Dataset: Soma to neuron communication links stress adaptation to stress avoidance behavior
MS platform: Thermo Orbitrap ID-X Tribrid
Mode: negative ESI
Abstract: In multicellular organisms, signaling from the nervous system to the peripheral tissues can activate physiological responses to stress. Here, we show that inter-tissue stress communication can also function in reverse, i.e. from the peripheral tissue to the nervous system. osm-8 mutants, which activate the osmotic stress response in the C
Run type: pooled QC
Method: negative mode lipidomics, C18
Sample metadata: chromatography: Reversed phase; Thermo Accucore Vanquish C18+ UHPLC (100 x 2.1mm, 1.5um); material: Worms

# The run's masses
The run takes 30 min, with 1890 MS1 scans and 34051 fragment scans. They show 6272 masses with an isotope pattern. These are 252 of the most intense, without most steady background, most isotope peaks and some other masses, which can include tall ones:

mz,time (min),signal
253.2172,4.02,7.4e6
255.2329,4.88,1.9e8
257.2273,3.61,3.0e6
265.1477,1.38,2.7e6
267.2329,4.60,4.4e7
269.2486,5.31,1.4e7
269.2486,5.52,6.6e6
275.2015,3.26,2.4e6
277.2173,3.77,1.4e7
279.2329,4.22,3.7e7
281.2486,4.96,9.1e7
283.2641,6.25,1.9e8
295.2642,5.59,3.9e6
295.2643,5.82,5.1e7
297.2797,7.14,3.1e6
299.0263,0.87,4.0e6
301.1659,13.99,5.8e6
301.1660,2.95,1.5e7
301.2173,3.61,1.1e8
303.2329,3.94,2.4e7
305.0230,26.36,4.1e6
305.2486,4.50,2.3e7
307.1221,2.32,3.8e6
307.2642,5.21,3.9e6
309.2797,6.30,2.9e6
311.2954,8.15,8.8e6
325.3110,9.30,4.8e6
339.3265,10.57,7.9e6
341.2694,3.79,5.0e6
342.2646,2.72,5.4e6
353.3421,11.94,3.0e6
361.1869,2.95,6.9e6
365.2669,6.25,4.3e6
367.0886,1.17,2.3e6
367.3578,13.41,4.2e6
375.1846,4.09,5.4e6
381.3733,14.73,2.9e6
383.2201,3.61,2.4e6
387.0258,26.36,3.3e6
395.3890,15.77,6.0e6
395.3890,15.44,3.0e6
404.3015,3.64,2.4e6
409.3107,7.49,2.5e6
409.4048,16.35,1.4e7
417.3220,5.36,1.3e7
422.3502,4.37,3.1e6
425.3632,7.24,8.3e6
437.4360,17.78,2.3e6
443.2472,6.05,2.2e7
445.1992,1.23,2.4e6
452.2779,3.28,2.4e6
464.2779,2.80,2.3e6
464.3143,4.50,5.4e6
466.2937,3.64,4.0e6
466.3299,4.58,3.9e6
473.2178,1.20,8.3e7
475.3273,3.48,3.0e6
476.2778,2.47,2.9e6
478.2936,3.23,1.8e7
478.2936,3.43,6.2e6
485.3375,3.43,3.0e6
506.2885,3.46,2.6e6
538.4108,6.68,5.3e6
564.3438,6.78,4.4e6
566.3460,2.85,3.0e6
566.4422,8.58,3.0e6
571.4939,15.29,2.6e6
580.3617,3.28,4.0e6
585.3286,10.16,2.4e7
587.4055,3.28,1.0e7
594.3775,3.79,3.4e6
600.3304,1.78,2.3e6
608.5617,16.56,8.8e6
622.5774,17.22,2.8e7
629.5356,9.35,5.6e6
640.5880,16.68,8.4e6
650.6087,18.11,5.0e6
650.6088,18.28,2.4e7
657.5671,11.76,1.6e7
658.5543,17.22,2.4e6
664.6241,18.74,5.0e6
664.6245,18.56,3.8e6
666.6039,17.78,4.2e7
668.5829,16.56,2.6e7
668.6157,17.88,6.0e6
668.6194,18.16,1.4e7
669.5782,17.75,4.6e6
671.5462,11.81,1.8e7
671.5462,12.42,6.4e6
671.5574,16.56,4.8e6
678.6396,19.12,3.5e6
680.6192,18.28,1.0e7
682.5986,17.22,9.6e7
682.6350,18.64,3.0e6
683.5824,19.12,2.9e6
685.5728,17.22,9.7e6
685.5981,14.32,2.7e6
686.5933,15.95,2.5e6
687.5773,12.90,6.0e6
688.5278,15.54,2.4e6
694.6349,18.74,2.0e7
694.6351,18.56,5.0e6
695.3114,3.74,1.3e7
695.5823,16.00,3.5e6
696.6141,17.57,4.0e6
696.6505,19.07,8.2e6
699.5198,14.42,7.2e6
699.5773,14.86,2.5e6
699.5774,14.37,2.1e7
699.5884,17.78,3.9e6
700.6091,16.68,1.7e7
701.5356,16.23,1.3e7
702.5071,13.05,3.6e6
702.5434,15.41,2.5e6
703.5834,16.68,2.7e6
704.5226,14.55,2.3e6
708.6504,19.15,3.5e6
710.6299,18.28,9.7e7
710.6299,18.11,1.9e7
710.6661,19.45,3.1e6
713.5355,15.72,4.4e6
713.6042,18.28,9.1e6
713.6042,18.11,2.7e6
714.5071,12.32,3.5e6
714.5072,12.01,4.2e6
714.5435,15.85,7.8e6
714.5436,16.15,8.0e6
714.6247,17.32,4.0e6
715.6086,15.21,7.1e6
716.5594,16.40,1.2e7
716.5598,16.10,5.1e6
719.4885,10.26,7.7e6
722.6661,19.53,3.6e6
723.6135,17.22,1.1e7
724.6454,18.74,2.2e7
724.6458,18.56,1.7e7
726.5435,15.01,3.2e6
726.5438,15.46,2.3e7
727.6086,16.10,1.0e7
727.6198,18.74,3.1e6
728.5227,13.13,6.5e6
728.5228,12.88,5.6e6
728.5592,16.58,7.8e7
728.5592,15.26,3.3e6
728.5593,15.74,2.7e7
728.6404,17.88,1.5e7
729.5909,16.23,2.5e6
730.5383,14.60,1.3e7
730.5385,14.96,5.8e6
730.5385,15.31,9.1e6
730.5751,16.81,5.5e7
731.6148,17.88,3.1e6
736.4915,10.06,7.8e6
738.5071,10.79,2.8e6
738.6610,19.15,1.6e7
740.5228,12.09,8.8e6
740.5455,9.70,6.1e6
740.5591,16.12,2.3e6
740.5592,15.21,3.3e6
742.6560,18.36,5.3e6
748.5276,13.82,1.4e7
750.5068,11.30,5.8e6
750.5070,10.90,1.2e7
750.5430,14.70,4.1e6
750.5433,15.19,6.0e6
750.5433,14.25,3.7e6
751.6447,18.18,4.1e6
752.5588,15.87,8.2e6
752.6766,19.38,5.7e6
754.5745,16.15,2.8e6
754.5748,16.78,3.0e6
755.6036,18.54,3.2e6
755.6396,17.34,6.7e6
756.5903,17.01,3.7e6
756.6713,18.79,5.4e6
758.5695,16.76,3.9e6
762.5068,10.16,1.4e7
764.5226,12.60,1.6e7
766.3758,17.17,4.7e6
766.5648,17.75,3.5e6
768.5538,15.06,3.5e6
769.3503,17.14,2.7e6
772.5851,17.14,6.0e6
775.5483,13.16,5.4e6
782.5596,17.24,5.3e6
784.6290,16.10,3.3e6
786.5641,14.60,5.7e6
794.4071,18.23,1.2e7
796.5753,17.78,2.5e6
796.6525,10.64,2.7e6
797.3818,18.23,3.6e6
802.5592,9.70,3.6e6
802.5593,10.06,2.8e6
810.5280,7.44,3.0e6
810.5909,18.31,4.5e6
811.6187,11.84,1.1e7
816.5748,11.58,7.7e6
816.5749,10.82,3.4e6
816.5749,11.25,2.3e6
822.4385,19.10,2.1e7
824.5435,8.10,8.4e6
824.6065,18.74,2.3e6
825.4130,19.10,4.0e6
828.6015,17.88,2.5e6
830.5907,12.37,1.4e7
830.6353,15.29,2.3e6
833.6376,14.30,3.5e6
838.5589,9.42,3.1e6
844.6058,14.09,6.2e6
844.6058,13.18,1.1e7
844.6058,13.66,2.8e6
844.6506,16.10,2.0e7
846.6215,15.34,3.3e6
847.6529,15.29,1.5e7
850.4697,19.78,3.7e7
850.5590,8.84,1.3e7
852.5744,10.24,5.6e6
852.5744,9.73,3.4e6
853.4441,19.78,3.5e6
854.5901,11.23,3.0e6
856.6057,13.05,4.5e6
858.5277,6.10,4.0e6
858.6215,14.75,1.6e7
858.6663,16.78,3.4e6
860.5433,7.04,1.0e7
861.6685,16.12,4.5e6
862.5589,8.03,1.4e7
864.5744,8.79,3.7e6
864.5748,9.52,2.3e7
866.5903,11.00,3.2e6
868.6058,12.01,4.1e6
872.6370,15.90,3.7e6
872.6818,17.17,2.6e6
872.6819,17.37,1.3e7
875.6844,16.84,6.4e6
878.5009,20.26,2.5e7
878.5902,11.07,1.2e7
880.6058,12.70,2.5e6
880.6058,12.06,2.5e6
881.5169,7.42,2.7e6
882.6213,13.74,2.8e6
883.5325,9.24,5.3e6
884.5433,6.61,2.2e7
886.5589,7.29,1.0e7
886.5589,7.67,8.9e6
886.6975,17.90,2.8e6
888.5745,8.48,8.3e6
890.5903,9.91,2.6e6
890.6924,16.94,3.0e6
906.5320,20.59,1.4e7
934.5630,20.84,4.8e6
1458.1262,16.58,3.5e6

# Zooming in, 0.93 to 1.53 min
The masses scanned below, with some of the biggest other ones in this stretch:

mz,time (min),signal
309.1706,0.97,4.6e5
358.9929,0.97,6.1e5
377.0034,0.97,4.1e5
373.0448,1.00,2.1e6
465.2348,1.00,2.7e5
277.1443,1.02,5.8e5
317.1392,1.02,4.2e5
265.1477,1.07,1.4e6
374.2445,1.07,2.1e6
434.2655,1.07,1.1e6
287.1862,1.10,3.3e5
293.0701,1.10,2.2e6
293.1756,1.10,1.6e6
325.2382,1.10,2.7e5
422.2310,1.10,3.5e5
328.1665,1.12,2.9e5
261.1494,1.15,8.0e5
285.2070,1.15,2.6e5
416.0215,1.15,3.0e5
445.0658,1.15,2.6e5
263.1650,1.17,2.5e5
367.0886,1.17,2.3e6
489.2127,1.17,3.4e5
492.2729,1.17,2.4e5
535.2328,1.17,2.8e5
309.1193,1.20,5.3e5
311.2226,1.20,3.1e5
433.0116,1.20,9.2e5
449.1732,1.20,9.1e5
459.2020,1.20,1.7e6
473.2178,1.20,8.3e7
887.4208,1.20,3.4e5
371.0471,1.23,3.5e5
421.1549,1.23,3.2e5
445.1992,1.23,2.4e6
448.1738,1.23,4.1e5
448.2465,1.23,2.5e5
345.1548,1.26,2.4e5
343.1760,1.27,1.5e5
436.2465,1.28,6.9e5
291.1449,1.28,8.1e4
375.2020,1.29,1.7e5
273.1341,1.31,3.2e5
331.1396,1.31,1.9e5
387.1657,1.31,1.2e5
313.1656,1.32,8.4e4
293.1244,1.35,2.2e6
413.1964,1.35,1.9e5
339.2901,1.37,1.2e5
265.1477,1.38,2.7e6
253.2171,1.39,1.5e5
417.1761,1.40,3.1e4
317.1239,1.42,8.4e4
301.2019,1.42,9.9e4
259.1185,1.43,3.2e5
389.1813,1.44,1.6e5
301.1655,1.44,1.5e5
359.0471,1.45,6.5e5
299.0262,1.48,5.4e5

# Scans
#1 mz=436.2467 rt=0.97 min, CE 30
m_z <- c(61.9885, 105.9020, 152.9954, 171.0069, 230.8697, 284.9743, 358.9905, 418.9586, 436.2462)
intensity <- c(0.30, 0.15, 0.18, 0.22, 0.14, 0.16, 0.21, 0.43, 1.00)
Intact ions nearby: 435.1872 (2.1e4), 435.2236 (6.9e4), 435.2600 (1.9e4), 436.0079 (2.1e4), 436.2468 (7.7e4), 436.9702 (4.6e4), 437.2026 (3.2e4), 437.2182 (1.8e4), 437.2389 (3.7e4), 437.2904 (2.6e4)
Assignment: Tentative composition C20H39NO7P-. A better scan would help confirm this.

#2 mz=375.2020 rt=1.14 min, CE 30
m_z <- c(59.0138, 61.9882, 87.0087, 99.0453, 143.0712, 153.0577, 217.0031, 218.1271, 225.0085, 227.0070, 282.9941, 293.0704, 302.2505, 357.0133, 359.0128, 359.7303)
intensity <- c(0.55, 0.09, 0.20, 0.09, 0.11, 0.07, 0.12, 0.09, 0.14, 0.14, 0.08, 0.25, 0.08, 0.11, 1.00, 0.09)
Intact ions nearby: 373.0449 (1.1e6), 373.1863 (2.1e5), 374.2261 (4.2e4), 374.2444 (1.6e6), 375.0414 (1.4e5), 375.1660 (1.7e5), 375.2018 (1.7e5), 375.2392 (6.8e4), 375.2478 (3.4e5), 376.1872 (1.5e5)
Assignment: Ion formula C18H31O8-; adduct and structure open. This ion alone may not settle the call. The spectrum may be mixed.

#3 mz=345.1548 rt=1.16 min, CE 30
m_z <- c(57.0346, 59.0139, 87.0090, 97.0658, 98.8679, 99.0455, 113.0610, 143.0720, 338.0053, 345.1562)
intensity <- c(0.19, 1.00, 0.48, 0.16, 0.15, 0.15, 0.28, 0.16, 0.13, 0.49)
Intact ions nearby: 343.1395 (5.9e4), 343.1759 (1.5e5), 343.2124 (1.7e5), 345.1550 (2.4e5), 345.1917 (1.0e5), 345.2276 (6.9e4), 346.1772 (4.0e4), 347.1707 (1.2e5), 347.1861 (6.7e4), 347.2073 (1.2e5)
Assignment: Ion formula C16H25O8-; adduct and structure open.

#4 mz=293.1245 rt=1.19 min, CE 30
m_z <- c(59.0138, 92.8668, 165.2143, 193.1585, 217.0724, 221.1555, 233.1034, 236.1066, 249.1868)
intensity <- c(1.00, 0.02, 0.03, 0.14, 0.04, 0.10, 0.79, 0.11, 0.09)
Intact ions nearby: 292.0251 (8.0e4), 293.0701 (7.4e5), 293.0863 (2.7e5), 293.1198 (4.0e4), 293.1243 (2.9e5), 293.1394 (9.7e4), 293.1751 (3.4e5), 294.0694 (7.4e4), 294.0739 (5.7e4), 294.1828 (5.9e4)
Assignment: Tentative composition C12H21O8-. This ion alone may not settle the call. The spectrum may be mixed.

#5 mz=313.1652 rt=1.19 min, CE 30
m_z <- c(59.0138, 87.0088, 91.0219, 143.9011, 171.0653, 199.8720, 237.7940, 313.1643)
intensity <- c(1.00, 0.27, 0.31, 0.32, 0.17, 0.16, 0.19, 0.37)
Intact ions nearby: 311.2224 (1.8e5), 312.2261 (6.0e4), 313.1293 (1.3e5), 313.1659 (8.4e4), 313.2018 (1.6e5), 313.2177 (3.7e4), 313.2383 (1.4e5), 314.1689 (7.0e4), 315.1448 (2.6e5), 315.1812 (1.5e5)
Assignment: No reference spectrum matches. No formula scored well. The spectrum may be mixed.

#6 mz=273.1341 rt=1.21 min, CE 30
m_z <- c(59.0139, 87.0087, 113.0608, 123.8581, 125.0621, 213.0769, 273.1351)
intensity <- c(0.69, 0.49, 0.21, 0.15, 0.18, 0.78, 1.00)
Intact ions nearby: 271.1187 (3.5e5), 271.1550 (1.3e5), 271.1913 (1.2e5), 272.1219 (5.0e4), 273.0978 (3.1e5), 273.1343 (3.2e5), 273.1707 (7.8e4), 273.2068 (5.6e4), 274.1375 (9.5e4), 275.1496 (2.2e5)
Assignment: Ion formula C13H21O6-; adduct and structure open.

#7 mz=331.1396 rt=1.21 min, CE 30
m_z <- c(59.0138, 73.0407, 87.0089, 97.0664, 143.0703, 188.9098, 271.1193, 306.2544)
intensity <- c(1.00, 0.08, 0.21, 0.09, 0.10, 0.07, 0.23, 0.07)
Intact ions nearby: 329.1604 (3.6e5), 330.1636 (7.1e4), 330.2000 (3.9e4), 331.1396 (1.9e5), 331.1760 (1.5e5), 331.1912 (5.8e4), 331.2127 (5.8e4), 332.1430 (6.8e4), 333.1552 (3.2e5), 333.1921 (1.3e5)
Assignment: Ion formula C15H23O8-; adduct and structure open.

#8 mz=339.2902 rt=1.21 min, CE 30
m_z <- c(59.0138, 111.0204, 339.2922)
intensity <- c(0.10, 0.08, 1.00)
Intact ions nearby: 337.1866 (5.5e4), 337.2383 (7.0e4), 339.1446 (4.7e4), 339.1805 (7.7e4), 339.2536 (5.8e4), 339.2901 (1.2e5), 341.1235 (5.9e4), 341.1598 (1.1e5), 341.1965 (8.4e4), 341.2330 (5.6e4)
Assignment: Tentative composition C21H39O3-. A better scan would help confirm this. The spectrum may be mixed.

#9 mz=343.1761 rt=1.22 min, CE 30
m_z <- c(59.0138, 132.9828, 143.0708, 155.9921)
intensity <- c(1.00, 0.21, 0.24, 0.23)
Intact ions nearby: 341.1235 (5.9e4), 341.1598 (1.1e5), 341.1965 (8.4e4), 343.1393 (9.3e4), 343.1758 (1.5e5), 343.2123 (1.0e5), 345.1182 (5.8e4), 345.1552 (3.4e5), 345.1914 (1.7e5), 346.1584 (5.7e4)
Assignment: Tentative composition C17H27O7-. The spectrum may be mixed.

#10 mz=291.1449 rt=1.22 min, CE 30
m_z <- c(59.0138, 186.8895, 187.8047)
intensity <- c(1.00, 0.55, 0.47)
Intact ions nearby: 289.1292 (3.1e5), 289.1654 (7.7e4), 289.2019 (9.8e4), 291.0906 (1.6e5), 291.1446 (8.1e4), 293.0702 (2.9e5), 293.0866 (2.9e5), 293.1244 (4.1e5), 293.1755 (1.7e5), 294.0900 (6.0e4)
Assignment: Tentative composition C13H23O7-. A better scan would help confirm this. The spectrum may be mixed.

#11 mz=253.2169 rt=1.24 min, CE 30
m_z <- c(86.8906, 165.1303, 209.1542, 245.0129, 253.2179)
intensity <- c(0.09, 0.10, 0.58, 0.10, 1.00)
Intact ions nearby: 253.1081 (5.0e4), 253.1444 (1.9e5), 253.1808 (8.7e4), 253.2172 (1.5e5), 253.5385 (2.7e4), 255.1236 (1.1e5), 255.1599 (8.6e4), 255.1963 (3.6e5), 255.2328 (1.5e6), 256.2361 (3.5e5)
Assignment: C16H29O2-; most likely C16H30O2 as [M-H]-. No structure assigned. The spectrum may be mixed.

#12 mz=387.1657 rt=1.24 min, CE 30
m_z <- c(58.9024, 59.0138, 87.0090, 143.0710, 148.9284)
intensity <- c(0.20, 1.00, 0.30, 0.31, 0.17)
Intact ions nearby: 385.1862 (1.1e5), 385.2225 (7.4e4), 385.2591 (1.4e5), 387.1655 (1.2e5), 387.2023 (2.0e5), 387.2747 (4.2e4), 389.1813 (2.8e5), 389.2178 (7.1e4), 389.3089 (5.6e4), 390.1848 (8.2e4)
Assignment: Ion formula C18H27O9-; adduct and structure open.

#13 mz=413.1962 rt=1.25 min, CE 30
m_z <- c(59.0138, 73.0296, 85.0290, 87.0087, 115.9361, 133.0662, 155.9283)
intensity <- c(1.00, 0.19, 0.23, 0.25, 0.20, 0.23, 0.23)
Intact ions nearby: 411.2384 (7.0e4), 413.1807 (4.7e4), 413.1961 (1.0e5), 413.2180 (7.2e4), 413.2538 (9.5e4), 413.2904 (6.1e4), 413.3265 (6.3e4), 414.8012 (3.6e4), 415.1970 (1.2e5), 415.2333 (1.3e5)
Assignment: Tentative composition C24H29O6-. A better scan would help confirm this. The spectrum may be mixed.

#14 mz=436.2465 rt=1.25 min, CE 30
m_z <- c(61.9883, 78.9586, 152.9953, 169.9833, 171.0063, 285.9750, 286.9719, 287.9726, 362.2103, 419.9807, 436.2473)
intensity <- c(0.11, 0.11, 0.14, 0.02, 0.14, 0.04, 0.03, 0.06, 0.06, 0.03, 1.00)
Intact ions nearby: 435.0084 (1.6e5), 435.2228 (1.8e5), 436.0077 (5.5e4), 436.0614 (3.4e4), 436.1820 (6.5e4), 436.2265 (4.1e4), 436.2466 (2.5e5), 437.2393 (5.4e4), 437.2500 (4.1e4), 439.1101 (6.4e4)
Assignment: Tentative composition C20H39NO7P-. Class: Glycerophospholipids.

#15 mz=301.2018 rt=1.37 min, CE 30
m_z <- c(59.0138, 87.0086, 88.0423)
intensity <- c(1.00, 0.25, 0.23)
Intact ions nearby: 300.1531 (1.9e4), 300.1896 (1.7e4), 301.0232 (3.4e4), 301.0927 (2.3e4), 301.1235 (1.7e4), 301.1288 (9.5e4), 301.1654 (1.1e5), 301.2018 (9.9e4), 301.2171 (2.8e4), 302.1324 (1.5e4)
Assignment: Ion formula C16H29O5-; adduct and structure open.

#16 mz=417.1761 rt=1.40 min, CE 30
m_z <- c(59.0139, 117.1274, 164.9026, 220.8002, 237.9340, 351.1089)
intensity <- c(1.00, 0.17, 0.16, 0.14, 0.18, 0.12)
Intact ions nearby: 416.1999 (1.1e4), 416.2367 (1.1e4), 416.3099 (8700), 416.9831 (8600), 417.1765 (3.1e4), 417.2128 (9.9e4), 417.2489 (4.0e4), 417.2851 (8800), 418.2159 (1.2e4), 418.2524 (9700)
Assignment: Ion formula C19H29O10-; adduct and structure open. A better scan would help confirm this. The spectrum may be mixed.

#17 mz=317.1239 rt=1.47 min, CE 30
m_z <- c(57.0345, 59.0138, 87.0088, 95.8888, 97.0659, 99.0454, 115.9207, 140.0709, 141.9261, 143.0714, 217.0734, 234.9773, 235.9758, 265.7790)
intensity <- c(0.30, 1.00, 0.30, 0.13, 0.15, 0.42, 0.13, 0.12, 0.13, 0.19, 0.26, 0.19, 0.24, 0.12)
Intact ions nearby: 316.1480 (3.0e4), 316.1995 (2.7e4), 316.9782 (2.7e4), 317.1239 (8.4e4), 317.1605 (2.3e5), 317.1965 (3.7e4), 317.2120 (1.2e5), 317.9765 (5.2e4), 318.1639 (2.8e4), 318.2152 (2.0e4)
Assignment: Ion formula C14H21O8-; adduct and structure open. This ion alone may not settle the call.

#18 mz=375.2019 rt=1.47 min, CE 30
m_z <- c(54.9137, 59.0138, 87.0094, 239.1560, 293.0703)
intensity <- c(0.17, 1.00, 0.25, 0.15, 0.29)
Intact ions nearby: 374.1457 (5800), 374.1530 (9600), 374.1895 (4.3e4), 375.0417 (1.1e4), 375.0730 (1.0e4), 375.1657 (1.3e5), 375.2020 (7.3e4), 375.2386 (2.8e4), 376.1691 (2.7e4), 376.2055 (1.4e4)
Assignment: Ion formula C18H31O8-; adduct and structure open.

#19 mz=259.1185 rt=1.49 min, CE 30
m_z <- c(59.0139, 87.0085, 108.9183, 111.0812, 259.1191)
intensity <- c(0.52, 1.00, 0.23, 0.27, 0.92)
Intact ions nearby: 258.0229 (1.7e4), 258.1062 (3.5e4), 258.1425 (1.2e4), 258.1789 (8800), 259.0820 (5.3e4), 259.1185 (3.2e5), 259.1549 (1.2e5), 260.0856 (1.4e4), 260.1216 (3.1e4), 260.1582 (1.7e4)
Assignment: Ion formula C12H19O6-; adduct and structure open.
Ranked candidates for C12H20O6 [M-H]-: 8-[(2S,4S)-2,4-dihydroxy-3-oxooxolan-2-yl]octanoic acid, O=C(O)CCCCCCCC1(O)OCC(O)C1=O 0.17; OC(=C1CCCCC1)C(O)C1OC(O)C(O)C1O 0.03; something else 0.80

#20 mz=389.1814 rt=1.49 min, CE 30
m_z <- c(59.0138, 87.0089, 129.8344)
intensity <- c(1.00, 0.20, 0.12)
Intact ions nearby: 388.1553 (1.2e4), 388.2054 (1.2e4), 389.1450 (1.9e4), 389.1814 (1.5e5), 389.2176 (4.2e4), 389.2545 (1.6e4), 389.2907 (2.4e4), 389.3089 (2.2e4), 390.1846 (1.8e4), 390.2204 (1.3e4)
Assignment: Ion formula C18H29O9-; adduct and structure open.

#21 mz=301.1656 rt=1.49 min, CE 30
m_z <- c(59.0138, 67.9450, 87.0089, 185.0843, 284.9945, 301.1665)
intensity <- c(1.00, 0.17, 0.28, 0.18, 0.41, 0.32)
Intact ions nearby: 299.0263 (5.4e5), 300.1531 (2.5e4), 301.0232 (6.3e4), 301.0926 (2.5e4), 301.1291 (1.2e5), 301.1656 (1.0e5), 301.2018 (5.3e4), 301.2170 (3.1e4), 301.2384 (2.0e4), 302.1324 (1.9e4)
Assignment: Ion formula C15H25O6-; adduct and structure open.

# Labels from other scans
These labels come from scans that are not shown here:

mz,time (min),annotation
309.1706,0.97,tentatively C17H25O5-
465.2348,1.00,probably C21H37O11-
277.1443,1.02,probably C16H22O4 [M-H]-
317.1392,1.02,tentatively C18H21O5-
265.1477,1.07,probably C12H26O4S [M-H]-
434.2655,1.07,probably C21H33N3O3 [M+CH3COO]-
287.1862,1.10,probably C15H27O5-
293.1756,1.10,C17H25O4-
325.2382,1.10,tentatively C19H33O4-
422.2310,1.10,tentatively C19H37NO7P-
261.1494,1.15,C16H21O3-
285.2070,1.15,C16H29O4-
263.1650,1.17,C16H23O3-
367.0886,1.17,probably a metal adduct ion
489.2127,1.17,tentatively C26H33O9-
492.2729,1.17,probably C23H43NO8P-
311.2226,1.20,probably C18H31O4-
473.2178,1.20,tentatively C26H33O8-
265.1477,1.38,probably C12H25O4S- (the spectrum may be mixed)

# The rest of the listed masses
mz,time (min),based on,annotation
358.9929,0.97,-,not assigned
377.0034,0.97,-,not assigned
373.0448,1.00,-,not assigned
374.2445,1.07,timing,probably [M-H]- of the molecule that gives 434.2655 (C21H33N3O3)
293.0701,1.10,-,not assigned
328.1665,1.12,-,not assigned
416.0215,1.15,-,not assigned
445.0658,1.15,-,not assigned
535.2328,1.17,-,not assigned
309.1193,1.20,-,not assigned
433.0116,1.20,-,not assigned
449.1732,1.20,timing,probably [M+Cl]- of the molecule that gives 473.2178 (tentatively C24H30O6)
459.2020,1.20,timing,probably [M+HCOO]- of the molecule that gives 473.2178 (tentatively C24H30O6)
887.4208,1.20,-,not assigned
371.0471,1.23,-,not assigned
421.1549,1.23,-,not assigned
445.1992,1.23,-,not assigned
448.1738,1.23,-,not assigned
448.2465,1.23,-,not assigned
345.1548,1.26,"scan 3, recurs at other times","C16H25O8- (perhaps background, or a peak's tail)"
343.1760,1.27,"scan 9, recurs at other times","tentatively C17H27O7- (the spectrum may be mixed) (perhaps background, or a peak's tail)"
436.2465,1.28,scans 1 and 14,tentatively C20H39NO7P-
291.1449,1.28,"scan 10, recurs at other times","tentatively C13H23O7- (the spectrum may be mixed) (perhaps background, or a peak's tail)"
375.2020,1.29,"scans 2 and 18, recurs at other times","probably C18H31O8- (the spectrum may be mixed) (perhaps background, or a peak's tail)"
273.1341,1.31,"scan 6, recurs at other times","C13H21O6- (perhaps background, or a peak's tail)"
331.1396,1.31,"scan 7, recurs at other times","C15H23O8- (perhaps background, or a peak's tail)"
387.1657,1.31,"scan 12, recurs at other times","C18H27O9- (perhaps background, or a peak's tail)"
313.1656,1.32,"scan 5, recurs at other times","not assigned (perhaps background, or a peak's tail)"
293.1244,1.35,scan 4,tentatively C12H21O8- (the spectrum may be mixed)
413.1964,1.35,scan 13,tentatively C24H29O6- (the spectrum may be mixed)
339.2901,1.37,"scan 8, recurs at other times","tentatively C21H39O3- (the spectrum may be mixed) (perhaps background, or a peak's tail)"
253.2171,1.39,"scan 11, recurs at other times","probably C16H30O2 [M-H]- (the spectrum may be mixed) (perhaps background, or a peak's tail)"
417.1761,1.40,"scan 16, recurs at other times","probably C19H29O10- (the spectrum may be mixed) (perhaps background, or a peak's tail)"
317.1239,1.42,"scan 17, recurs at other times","probably C14H21O8- (perhaps background, or a peak's tail)"
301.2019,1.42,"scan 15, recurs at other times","C16H29O5- (perhaps background, or a peak's tail)"
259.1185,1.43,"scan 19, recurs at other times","C12H19O6- (perhaps background, or a peak's tail)"
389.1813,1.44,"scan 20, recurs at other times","C18H29O9- (perhaps background, or a peak's tail)"
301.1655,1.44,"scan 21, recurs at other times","C15H25O6- (perhaps background, or a peak's tail)"
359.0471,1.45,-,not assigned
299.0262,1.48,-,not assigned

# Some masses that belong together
- At 1.07 min, 2 masses probably come from one molecule, C21H33N3O3: 434.2655 [M+CH3COO]- and 374.2445 [M-H]-.
- At 1.20 min, 3 masses probably come from one molecule, C24H30O6: 473.2178 [M+CH3COO]-, 459.2020 [M+HCOO]- and 449.1732 [M+Cl]-.